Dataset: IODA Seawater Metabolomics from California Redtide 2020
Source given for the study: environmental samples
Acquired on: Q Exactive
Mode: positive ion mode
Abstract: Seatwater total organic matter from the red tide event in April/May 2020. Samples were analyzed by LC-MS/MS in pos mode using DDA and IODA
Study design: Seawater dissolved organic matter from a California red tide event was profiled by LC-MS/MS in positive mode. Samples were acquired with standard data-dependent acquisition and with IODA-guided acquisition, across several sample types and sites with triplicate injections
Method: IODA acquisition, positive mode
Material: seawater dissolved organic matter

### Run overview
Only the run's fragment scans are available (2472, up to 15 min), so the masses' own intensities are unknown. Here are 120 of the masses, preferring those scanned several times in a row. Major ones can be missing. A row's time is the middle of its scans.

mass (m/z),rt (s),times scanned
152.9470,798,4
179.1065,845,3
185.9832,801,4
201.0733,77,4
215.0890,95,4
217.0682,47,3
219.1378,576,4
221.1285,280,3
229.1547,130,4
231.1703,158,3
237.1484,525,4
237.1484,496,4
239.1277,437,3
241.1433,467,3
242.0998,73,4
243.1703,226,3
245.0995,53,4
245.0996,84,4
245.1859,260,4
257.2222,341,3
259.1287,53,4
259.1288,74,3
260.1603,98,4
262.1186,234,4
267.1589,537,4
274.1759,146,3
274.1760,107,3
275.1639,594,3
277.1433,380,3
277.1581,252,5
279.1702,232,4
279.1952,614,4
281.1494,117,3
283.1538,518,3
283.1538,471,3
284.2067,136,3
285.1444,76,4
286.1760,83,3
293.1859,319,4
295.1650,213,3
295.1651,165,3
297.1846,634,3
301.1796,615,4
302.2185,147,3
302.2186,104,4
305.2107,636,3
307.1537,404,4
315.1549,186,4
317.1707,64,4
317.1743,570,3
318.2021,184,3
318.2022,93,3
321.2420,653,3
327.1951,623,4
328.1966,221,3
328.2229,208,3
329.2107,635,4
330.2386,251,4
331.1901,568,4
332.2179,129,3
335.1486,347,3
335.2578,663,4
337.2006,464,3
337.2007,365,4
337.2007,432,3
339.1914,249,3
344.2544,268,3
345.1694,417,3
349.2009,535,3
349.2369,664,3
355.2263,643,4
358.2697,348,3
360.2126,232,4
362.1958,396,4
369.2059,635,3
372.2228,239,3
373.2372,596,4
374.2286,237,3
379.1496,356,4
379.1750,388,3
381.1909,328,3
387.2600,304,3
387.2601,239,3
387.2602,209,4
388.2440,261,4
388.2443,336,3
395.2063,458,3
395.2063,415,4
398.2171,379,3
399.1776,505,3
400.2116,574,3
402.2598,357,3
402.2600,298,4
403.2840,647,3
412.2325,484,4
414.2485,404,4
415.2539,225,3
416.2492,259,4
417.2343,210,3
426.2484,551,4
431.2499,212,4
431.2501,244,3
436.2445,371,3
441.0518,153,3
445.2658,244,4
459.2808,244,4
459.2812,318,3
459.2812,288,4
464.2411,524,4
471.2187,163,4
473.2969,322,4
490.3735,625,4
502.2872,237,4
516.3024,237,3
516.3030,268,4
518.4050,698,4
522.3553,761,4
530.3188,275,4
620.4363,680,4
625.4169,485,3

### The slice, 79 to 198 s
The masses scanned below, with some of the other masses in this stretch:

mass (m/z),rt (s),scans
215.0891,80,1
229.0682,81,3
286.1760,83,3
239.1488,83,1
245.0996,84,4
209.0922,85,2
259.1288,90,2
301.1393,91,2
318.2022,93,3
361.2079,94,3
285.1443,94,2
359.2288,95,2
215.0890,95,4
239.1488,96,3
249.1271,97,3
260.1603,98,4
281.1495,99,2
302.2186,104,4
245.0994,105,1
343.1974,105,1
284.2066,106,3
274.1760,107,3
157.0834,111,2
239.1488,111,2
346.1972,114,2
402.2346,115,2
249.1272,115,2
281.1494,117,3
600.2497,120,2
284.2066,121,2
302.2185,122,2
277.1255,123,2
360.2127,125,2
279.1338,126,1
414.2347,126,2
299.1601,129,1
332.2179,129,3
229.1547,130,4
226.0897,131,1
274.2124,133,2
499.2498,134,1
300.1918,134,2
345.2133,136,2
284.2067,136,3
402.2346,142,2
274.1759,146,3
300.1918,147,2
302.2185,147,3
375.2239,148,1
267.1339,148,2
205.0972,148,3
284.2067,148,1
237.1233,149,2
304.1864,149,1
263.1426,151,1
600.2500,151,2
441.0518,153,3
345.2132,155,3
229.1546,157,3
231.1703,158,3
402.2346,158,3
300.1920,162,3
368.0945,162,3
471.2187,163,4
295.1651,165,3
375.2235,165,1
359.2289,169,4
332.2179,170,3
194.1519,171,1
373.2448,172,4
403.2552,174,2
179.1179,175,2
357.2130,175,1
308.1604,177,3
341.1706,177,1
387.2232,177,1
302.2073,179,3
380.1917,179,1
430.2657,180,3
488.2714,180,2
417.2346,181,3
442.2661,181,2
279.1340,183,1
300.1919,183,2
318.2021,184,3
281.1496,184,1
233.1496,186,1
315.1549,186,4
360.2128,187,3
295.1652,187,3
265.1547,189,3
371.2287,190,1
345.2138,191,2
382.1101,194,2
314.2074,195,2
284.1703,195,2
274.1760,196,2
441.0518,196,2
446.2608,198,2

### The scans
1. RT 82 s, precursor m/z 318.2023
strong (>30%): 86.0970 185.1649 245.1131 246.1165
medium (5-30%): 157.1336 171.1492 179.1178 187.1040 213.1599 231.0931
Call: C14H28N3O5+; most likely C14H27N3O5 as [M+H]+. No structure assigned. (p = 0.98).
Peaks: 86.0970 C5H12N+; 157.1336 C8H17N2O+; 171.1492 C9H19N2O+; 185.1649 C10H21N2O+; 213.1599 C11H21N2O2+; 245.1131 C10H17N2O5+ (loss of C4H11N)

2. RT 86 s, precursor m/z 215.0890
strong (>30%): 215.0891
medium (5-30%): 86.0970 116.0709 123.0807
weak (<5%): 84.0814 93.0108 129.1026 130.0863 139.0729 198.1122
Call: No confident formula. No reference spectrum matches.

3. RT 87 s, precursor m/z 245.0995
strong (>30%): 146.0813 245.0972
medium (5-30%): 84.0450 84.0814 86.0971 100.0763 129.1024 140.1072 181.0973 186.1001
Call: Low-mass fragments fit 140.1072 C8H14NO+, 129.1024 C6H13N2O+. No confident formula. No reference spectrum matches.

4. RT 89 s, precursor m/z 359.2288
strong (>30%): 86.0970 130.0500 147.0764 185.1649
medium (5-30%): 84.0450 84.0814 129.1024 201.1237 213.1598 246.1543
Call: Low-mass fragments fit 147.0764 C5H11N2O3+, 130.0500 C5H8NO3+, 129.1024 C6H13N2O+. No confident formula. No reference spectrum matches.

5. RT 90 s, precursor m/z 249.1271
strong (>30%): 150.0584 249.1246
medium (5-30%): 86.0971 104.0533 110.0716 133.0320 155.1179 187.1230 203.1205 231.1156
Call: Low-mass fragments fit 155.1179 C8H15N2O+. Candidate ion formulas, none certain: C10H21N2O3S+, score 0.49. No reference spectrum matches.

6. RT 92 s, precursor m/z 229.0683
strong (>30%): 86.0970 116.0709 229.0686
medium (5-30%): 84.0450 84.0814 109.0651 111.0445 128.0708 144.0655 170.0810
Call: No confident formula. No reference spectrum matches.

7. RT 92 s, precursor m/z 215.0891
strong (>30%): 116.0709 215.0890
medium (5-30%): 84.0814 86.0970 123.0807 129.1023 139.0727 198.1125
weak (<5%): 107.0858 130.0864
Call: No confident formula. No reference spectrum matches.

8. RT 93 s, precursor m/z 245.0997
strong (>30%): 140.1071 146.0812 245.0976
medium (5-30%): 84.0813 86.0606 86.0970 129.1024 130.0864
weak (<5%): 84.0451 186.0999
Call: Low-mass fragments fit 140.1071 C8H14NO+, 129.1024 C6H13N2O+. No confident formula. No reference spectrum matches.

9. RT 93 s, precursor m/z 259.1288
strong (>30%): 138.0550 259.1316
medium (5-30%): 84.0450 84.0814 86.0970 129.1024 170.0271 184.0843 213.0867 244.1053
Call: Precursor loses C2H6O to 213.0867. Low-mass fragments fit 138.0550 C7H8NO2+, 129.1024 C6H13N2O+. No confident formula. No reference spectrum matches.

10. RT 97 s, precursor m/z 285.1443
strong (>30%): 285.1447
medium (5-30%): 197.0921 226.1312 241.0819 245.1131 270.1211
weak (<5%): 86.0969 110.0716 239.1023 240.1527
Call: Tentative: Palythene (C13H20N2O5, [M+H]+), N(CC(=O)O)=C1CC(O)(CO)CC(NC=CC)=C1OC, or a close isomer. Ambiguous: CCC=NC1=C(OC)C(=NCC(=O)O)CC(O)(CO)C1 fits too. (Organic acids and derivatives / Carboxylic acids and derivatives).
Peaks: 197.0921 C9H13N2O3+ (loss of C4H8O2); 226.1312 C11H18N2O3+•; 239.1023 C11H15N2O4+ (loss of C2H6O); 241.0819 C10H13N2O5+ (loss of C3H8); 270.1211 C12H18N2O5+•; 285.1447 C13H21N2O5+ precursor

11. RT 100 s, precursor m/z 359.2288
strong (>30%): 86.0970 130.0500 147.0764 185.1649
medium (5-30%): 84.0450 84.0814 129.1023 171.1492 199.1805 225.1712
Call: Low-mass fragments fit 171.1492 C9H19N2O+, 147.0764 C5H11N2O3+, 130.0500 C5H8NO3+, 129.1023 C6H13N2O+. No confident formula. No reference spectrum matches.

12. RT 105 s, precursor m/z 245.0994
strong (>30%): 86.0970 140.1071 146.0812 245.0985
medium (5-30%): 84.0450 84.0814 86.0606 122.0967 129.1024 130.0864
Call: Low-mass fragments fit 140.1071 C8H14NO+, 129.1024 C6H13N2O+, 122.0967 C8H12N+. No confident formula. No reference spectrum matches.

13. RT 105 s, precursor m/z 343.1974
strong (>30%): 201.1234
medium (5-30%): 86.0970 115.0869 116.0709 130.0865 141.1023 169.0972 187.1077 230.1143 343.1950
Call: Best ion formula, uncertain: C15H27N4O5+. (p = 0.79).
Peaks: 86.0970 C5H12N+; 115.0869 C5H11N2O+; 116.0709 C5H10NO2+; 130.0865 C6H12NO2+; 141.1023 C7H13N2O+; 169.0972 C8H13N2O2+; 187.1077 C8H15N2O3+; 201.1234 C9H17N2O3+; 230.1143 C9H16N3O4+; 343.1950 C15H27N4O5+ precursor

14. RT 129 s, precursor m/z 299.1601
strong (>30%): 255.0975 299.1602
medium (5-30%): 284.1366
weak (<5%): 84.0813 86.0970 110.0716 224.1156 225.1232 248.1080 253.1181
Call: Best ion formula, uncertain: C14H23N2O5+. Another ion of the same compound would help confirm this. (p = 0.57).
Peaks: 84.0813 C5H10N+; 86.0970 C5H12N+; 224.1156 C11H16N2O3+•; 225.1232 C11H17N2O3+ (loss of C3H6O2); 253.1181 C12H17N2O4+ (loss of C2H6O); 255.0975 C11H15N2O5+ (loss of C3H8); 284.1366 C13H20N2O5+•; 299.1602 C14H23N2O5+ precursor

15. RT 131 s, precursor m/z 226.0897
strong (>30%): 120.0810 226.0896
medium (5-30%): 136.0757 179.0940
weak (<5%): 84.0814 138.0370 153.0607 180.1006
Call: Best ion formula, uncertain: C11H16NO2S+. (p = 0.56).
Peaks: 120.0810 C8H10N+; 136.0757 C8H10NO+ (loss of C3H6OS); 179.0940 C10H13NO2+•; 226.0896 C11H16NO2S+ precursor

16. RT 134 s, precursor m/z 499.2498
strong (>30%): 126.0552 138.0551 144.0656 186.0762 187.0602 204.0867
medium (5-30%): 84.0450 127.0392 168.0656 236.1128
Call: C20H39N2O12+; most likely C20H35NO12 as [M+NH4]+. No structure assigned. (p = 0.82). Likely class: Organooxygen compounds.
Peaks: 84.0450 C4H6NO+; 126.0552 C6H8NO2+; 127.0392 C6H7O3+; 138.0551 C7H8NO2+; 144.0656 C6H10NO3+; 168.0656 C8H10NO3+; 186.0762 C8H12NO4+; 187.0602 C8H11O5+; 204.0867 C8H14NO5+; 236.1128 C9H18NO6+

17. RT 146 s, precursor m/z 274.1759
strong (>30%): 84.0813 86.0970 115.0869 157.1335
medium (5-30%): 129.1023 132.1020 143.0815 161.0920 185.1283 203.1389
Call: C12H24N3O4+; most likely C12H23N3O4 as [M+H]+. No structure assigned. (p = 0.97). Likely class: Polypeptides.
Peaks: 84.0813 C5H10N+; 86.0970 C5H12N+; 115.0869 C5H11N2O+; 129.1023 C6H13N2O+; 132.1020 C6H14NO2+; 143.0815 C6H11N2O2+; 157.1335 C8H17N2O+; 161.0920 C6H13N2O3+; 185.1283 C9H17N2O2+ (loss of C3H7NO2); 203.1389 C9H19N2O3+ (loss of C3H5NO)
Structure candidates for C12H23N3O4 [M+H]+, most likely first: 0.16 Leu-Ala-Ala, CC(C)CC(N)C(=O)NC(C)C(=O)NC(C)C(=O)O; 0.15 Ile-Ala-Ala, CCC(C)C(N)C(=O)NC(C)C(=O)NC(C)C(=O)O; 0.69 none of these

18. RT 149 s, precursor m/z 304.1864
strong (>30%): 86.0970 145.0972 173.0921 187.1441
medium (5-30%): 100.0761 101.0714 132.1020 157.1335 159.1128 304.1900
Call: C13H26N3O5+; most likely C13H25N3O5 as [M+H]+. No structure assigned. (p = 1.00).
Peaks: 86.0970 C5H12N+; 100.0761 C5H10NO+; 101.0714 C4H9N2O+; 132.1020 C6H14NO2+; 157.1335 C8H17N2O+; 159.1128 C7H15N2O2+; 173.0921 C7H13N2O3+; 187.1441 C9H19N2O2+; 304.1900 C13H26N3O5+ precursor

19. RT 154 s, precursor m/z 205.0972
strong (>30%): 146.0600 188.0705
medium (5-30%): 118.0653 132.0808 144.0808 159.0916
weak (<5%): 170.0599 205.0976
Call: Tryptophan, C11H12N2O2, [M+H]+, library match (level 2). SMILES NC(Cc1c[nH]c2ccccc12)C(=O)O Ambiguous: O=C(O)CNCc1c[nH]c2ccccc12 fits too. Compound class: Indoles and derivatives.
Peaks: 118.0653 C8H8N+ (loss of C3H5NO2); 132.0808 C9H10N+ (loss of C2H3NO2); 144.0808 C10H10N+ (loss of CH3NO2); 146.0600 C9H8NO+ (loss of C2H5NO); 159.0916 C10H11N2+ (loss of CH2O2); 170.0599 C11H8NO+ (loss of H2O + NH3); 188.0705 C11H10NO2+ (loss of NH3); 205.0976 C11H13N2O2+ precursor

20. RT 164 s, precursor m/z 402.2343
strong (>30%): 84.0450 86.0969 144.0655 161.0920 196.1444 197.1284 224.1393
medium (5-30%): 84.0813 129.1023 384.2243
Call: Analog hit: glutaminylleucyllysine | CC(C)CC(NC(=O)C(N)CCC(N)=O)C(=O)NC(CCCCN)C(=O)O | [M+H]+ | delta +13.9793 | +O -H2. That gives C17H31N5O6 ([M+H]+). The scaffold is a hypothesis.
Peaks: 84.0450 C4H6NO+; 84.0813 C5H10N+; 86.0969 C5H12N+; 129.1023 C6H13N2O+; 144.0655 C6H10NO3+; 161.0920 C6H13N2O3+; 196.1444 C10H18N3O+; 197.1284 C10H17N2O2+; 224.1393 C11H18N3O2+; 384.2243 C17H30N5O5+ (loss of H2O)

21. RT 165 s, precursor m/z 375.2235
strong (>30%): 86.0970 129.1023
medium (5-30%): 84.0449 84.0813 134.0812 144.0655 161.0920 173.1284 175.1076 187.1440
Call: C16H31N4O6+; most likely C16H30N4O6 as [M+H]+. No structure assigned. (p = 0.91).
Peaks: 84.0449 C4H6NO+; 84.0813 C5H10N+; 86.0970 C5H12N+; 129.1023 C6H13N2O+; 134.0812 C5H12NO3+; 144.0655 C6H10NO3+; 161.0920 C6H13N2O3+; 173.1284 C8H17N2O2+; 175.1076 C7H15N2O3+; 187.1440 C9H19N2O2+

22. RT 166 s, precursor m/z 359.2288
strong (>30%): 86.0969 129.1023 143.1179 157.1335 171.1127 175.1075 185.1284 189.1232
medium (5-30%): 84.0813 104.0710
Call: C16H31N4O5+; most likely C16H30N4O5 as [M+H]+. No structure assigned. (p = 0.92). Likely class: Polypeptides.
Peaks: 84.0813 C5H10N+; 86.0969 C5H12N+; 104.0710 C4H10NO2+; 129.1023 C6H13N2O+; 143.1179 C7H15N2O+; 157.1335 C8H17N2O+; 171.1127 C8H15N2O2+; 175.1075 C7H15N2O3+; 185.1284 C9H17N2O2+; 189.1232 C8H17N2O3+

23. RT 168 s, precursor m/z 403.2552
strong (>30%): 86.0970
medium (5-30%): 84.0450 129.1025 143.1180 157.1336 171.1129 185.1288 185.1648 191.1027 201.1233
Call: C18H35N4O6+; most likely C18H34N4O6 as [M+H]+. No structure assigned. (p = 0.97).
Peaks: 84.0450 C4H6NO+; 86.0970 C5H12N+; 129.1025 C6H13N2O+; 143.1180 C7H15N2O+; 157.1336 C8H17N2O+; 171.1129 C8H15N2O2+; 185.1288 C9H17N2O2+; 185.1648 C10H21N2O+; 191.1027 C7H15N2O4+; 201.1233 C9H17N2O3+

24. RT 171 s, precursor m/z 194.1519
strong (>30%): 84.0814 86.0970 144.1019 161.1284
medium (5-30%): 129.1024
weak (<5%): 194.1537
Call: No confident formula. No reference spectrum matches.

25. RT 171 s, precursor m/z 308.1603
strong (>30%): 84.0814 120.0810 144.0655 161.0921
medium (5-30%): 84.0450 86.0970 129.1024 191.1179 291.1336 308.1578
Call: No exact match. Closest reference: Phe-Gln, NC(=O)CCC(NC(=O)C(N)Cc1ccccc1)C(=O)O ([M+H]+ 294.1448), shifted by +14.0157 (+CH2). Formula C15H21N3O4, [M+H]+. Probably one more CH2 (methylated form or homolog); the site is not known. The scaffold is a hypothesis.
Peaks: 84.0450 C4H6NO+; 84.0814 C5H10N+; 86.0970 C5H12N+; 120.0810 C8H10N+; 129.1024 C6H13N2O+; 144.0655 C6H10NO3+; 161.0921 C6H13N2O3+; 191.1179 C11H15N2O+; 291.1336 C15H19N2O4+ (loss of NH3); 308.1578 C15H22N3O4+ precursor

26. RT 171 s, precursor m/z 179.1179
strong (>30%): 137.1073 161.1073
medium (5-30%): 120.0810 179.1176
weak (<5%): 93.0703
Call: Composition C10H15N2O+; not identified further. (p = 1.00). Likely class: Benzene and substituted derivatives.
Peaks: 120.0810 C8H10N+ (loss of C2H5NO); 137.1073 C8H13N2+ (loss of C2H2O); 161.1073 C10H13N2+ (loss of H2O); 179.1176 C10H15N2O+ precursor

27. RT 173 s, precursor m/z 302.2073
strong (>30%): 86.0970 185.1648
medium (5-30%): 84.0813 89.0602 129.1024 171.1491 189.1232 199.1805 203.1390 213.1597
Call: C14H28N3O4+; most likely C14H27N3O4 as [M+H]+. No structure assigned. (p = 0.98). Likely class: Polypeptides.
Peaks: 84.0813 C5H10N+; 86.0970 C5H12N+; 129.1024 C6H13N2O+; 171.1491 C9H19N2O+; 185.1648 C10H21N2O+; 189.1232 C8H17N2O3+; 199.1805 C11H23N2O+; 203.1390 C9H19N2O3+ (loss of C5H9NO); 213.1597 C11H21N2O2+ (loss of C3H7NO2)

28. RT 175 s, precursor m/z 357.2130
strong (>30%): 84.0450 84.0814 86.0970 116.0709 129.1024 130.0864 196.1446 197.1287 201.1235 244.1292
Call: Low-mass fragments fit 130.0864 C6H12NO2+, 129.1024 C6H13N2O+, 116.0709 C5H10NO2+. No confident formula. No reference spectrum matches.

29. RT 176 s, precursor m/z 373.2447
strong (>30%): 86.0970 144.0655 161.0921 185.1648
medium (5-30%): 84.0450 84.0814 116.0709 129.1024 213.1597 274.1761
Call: C17H33N4O5+; most likely C17H32N4O5 as [M+H]+. No structure assigned. (p = 0.97).
Peaks: 84.0450 C4H6NO+; 84.0814 C5H10N+; 86.0970 C5H12N+; 116.0709 C5H10NO2+; 129.1024 C6H13N2O+; 144.0655 C6H10NO3+; 161.0921 C6H13N2O3+; 185.1648 C10H21N2O+; 213.1597 C11H21N2O2+; 274.1761 C12H24N3O4+ (loss of C5H9NO)

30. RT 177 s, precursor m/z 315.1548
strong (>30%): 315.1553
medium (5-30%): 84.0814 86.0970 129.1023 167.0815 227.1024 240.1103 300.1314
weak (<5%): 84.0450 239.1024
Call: Best ion formula, uncertain: C14H23N2O6+. (p = 0.58).
Peaks: 84.0450 C4H6NO+; 84.0814 C5H10N+; 86.0970 C5H12N+; 129.1023 C6H13N2O+; 167.0815 C8H11N2O2+; 227.1024 C10H15N2O4+ (loss of C4H8O2); 239.1024 C11H15N2O4+ (loss of C3H8O2); 240.1103 C11H16N2O4+•; 300.1314 C13H20N2O6+•; 315.1553 C14H23N2O6+ precursor

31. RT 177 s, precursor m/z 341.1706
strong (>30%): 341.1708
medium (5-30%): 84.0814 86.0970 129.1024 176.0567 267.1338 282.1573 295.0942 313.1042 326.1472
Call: Low-mass fragments fit 129.1024 C6H13N2O+. No confident formula. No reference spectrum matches.

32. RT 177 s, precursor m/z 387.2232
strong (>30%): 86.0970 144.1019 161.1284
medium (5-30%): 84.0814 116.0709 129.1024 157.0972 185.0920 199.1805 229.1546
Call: C17H31N4O6+; most likely C17H30N4O6 as [M+H]+. No structure assigned. (p = 0.89). Likely class: Polypeptides.
Peaks: 84.0814 C5H10N+; 86.0970 C5H12N+; 116.0709 C5H10NO2+; 129.1024 C6H13N2O+; 144.1019 C7H14NO2+; 157.0972 C7H13N2O2+; 161.1284 C7H17N2O2+; 185.0920 C8H13N2O3+; 199.1805 C11H23N2O+; 229.1546 C11H21N2O3+

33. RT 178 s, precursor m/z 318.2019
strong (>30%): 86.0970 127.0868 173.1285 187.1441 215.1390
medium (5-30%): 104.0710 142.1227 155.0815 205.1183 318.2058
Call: C14H28N3O5+; most likely C14H27N3O5 as [M+H]+. No structure assigned. (p = 0.95).
Peaks: 86.0970 C5H12N+; 104.0710 C4H10NO2+; 127.0868 C6H11N2O+; 142.1227 C8H16NO+; 155.0815 C7H11N2O2+; 173.1285 C8H17N2O2+; 187.1441 C9H19N2O2+; 205.1183 C8H17N2O4+; 215.1390 C10H19N2O3+; 318.2058 C14H28N3O5+ precursor

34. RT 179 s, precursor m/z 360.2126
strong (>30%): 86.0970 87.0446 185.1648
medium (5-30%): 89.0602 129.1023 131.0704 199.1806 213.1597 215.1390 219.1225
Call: C16H30N3O6+; most likely C16H29N3O6 as [M+H]+. No structure assigned. (p = 0.98).
Peaks: 86.0970 C5H12N+; 87.0446 C4H7O2+; 89.0602 C4H9O2+; 129.1023 C6H13N2O+; 131.0704 C6H11O3+; 185.1648 C10H21N2O+; 199.1806 C11H23N2O+; 213.1597 C11H21N2O2+; 215.1390 C10H19N2O3+; 219.1225 C10H19O5+

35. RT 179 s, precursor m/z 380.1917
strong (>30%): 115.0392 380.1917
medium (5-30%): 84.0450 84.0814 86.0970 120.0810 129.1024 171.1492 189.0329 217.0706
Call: Best ion formula, uncertain: C16H30NO9+. Another ion of the same compound would help confirm this. (p = 0.62).
Peaks: 84.0450 C4H6NO+; 84.0814 C5H10N+; 86.0970 C5H12N+; 115.0392 C5H7O3+; 120.0810 C8H10N+; 217.0706 C9H13O6+; 380.1917 C16H30NO9+ precursor

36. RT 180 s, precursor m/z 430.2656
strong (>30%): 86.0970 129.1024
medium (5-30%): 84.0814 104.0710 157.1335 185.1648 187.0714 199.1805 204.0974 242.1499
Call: C19H36N5O6+; most likely C19H35N5O6 as [M+H]+. No structure assigned. (p = 0.94).
Peaks: 84.0814 C5H10N+; 86.0970 C5H12N+; 104.0710 C4H10NO2+; 129.1024 C6H13N2O+; 157.1335 C8H17N2O+; 185.1648 C10H21N2O+; 187.0714 C7H11N2O4+; 199.1805 C11H23N2O+; 204.0974 C7H14N3O4+; 242.1499 C11H20N3O3+

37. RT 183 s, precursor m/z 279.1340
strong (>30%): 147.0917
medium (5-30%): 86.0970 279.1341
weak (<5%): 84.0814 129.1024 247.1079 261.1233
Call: [M+H]+ of C14H18N2O4, probably alpha-ribazole, Cc1cc2ncn(C3OC(CO)C(O)C3O)c2cc1C. (p = 0.79). Likely class: Nucleoside and nucleotide analogues.
Peaks: 84.0814 C5H10N+; 86.0970 C5H12N+; 147.0917 C9H11N2+; 261.1233 C14H17N2O3+ (loss of H2O); 279.1341 C14H19N2O4+ precursor
Structure candidates for C14H18N2O4 [M+H]+, most likely first: 0.79 alpha-ribazole, Cc1cc2ncn(C3OC(CO)C(O)C3O)c2cc1C; 0.21 none of these

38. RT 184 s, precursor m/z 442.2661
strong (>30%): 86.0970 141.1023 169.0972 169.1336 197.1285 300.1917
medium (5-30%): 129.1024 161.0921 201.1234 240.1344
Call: Best ion formula, uncertain: C20H36N5O6+. Another ion of the same compound would help confirm this. (p = 0.68).
Peaks: 86.0970 C5H12N+; 129.1024 C6H13N2O+; 141.1023 C7H13N2O+; 161.0921 C6H13N2O3+; 169.0972 C8H13N2O2+; 169.1336 C9H17N2O+; 197.1285 C10H17N2O2+; 201.1234 C9H17N2O3+; 240.1344 C11H18N3O3+; 300.1917 C14H26N3O4+

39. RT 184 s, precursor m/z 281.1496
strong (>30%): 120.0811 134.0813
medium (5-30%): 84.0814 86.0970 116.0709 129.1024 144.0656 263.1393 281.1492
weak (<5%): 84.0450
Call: C14H21N2O4+; most likely C14H20N2O4 as [M+H]+. No structure assigned. (p = 0.97). Likely class: Carboxylic acids and derivatives.
Peaks: 84.0450 C4H6NO+; 84.0814 C5H10N+; 86.0970 C5H12N+; 116.0709 C5H10NO2+; 120.0811 C8H10N+; 129.1024 C6H13N2O+; 134.0813 C5H12NO3+; 144.0656 C6H10NO3+; 263.1393 C14H19N2O3+ (loss of H2O); 281.1492 C14H21N2O4+ precursor
Structure candidates for C14H20N2O4 [M+H]+, most likely first: 0.21 COC(=O)C(NC(=O)C(N)Cc1ccccc1)C(C)O (in silico); 0.79 none of these

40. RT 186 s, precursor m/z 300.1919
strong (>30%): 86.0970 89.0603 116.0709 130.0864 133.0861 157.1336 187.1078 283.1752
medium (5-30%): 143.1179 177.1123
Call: Appears at about the same time as scan 33, and the two masses fit one molecule, C14H27N3O5, as [M+H]+ there and [M+H-H2O]+ here. The ion is then C14H26N3O4+.
Peaks: 86.0970 C5H12N+; 116.0709 C5H10NO2+; 130.0864 C6H12NO2+; 143.1179 C7H15N2O+; 157.1336 C8H17N2O+; 187.1078 C8H15N2O3+

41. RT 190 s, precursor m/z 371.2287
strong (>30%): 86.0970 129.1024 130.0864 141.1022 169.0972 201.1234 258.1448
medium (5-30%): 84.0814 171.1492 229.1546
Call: Best ion formula, uncertain: C17H31N4O5+. (p = 0.59).
Peaks: 84.0814 C5H10N+; 86.0970 C5H12N+; 129.1024 C6H13N2O+; 130.0864 C6H12NO2+; 141.1022 C7H13N2O+; 169.0972 C8H13N2O2+; 171.1492 C9H19N2O+; 201.1234 C9H17N2O3+; 229.1546 C11H21N2O3+; 258.1448 C11H20N3O4+

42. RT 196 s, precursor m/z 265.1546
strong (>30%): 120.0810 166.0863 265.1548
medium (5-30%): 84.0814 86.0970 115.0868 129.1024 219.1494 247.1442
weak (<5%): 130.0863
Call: C14H21N2O3+; most likely C14H20N2O3 as [M+H]+. No structure assigned. (p = 0.85). Likely class: Carboxylic acids and derivatives.
Peaks: 84.0814 C5H10N+; 86.0970 C5H12N+; 115.0868 C5H11N2O+; 120.0810 C8H10N+; 129.1024 C6H13N2O+; 166.0863 C9H12NO2+ (loss of C5H9NO); 219.1494 C13H19N2O+ (loss of CH2O2); 247.1442 C14H19N2O2+ (loss of H2O); 265.1548 C14H21N2O3+ precursor

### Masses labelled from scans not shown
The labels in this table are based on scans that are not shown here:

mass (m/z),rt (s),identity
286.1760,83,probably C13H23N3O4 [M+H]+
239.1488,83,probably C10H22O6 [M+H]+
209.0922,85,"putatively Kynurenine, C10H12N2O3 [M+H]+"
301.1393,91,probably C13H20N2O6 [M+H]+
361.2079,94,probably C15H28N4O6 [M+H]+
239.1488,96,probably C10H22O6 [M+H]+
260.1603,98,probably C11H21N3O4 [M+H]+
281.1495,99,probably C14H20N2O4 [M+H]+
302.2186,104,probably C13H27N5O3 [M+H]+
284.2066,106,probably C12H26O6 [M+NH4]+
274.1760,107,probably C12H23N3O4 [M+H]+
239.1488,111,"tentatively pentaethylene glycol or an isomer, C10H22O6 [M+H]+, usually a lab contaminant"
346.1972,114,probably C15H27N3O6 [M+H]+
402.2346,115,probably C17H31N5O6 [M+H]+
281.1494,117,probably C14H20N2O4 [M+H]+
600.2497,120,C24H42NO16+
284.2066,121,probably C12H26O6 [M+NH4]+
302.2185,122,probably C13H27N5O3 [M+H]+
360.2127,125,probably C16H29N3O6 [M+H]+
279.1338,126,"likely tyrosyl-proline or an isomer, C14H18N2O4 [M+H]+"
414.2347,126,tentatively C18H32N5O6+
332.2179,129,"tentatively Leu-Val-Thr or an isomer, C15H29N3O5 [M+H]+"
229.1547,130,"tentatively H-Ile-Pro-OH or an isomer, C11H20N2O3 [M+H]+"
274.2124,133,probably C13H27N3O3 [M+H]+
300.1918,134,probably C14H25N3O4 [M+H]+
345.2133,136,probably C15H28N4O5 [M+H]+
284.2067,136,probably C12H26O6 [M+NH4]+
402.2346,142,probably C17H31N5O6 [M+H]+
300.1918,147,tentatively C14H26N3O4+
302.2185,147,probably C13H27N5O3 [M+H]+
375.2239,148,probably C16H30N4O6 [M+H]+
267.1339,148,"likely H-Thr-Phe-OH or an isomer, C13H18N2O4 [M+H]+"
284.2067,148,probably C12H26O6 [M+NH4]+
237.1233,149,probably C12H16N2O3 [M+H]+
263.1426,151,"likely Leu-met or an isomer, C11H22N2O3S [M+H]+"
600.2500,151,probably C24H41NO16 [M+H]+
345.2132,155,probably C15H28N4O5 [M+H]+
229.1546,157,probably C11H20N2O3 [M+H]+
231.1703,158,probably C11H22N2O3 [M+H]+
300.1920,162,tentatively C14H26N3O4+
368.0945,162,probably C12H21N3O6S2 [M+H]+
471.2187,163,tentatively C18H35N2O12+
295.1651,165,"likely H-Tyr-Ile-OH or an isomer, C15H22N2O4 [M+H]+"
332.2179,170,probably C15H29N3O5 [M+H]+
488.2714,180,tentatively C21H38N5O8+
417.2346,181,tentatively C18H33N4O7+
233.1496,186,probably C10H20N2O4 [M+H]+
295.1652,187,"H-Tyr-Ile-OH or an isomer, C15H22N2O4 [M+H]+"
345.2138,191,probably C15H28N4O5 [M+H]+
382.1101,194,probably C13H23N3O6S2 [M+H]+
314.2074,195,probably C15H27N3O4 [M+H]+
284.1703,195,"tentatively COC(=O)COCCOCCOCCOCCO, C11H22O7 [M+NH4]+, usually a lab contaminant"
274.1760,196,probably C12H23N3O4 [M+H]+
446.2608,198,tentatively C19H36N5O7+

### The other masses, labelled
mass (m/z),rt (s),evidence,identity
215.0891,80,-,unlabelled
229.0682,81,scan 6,unlabelled
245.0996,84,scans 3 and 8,unlabelled
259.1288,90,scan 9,unlabelled
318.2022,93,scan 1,probably C14H27N3O5 [M+H]+
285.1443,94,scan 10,"tentatively Palythene or an isomer, C13H20N2O5 [M+H]+"
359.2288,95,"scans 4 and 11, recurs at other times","unlabelled (perhaps background, or a peak's tail)"
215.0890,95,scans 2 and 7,unlabelled
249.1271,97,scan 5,unlabelled
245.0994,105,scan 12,unlabelled
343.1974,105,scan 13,tentatively C15H27N4O5+
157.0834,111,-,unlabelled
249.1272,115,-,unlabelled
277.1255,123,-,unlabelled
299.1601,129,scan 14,tentatively C14H23N2O5+
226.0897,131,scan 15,tentatively C11H16NO2S+
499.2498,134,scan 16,probably C20H35NO12 [M+NH4]+
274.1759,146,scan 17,probably C12H23N3O4 [M+H]+
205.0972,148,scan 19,"putatively Tryptophan or an isomer, C11H12N2O2 [M+H]+"
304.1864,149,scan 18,probably C13H25N3O5 [M+H]+
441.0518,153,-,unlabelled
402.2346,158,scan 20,probably C17H31N5O6 [M+H]+
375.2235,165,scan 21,probably C16H30N4O6 [M+H]+
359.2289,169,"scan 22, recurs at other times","probably C16H30N4O5 [M+H]+ (perhaps background, or a peak's tail)"
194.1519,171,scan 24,unlabelled
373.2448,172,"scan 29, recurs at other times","probably C17H32N4O5 [M+H]+ (perhaps background, or a peak's tail)"
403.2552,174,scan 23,probably C18H34N4O6 [M+H]+
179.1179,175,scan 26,C10H15N2O+
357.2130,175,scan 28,unlabelled
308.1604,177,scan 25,probably C15H21N3O4 [M+H]+
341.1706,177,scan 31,unlabelled
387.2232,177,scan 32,probably C17H30N4O6 [M+H]+
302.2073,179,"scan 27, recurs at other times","probably C14H27N3O4 [M+H]+ (perhaps background, or a peak's tail)"
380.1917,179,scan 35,tentatively C16H30NO9+
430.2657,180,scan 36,probably C19H35N5O6 [M+H]+
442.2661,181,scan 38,tentatively C20H36N5O6+
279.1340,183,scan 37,"likely alpha-ribazole, C14H18N2O4 [M+H]+"
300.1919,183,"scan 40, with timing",probably [M+H-H2O]+ of the molecule that gives 318.2021 (C14H27N3O5)
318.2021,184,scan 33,probably C14H27N3O5 [M+H]+
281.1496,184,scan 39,probably C14H20N2O4 [M+H]+
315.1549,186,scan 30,tentatively C14H23N2O6+
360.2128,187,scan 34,probably C16H29N3O6 [M+H]+
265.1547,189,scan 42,probably C14H20N2O3 [M+H]+
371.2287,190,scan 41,tentatively C17H31N4O5+
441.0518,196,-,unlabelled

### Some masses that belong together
- At 184 s, 2 masses probably come from one molecule, C14H27N3O5: 318.2021 [M+H]+ and 300.1919 [M+H-H2O]+.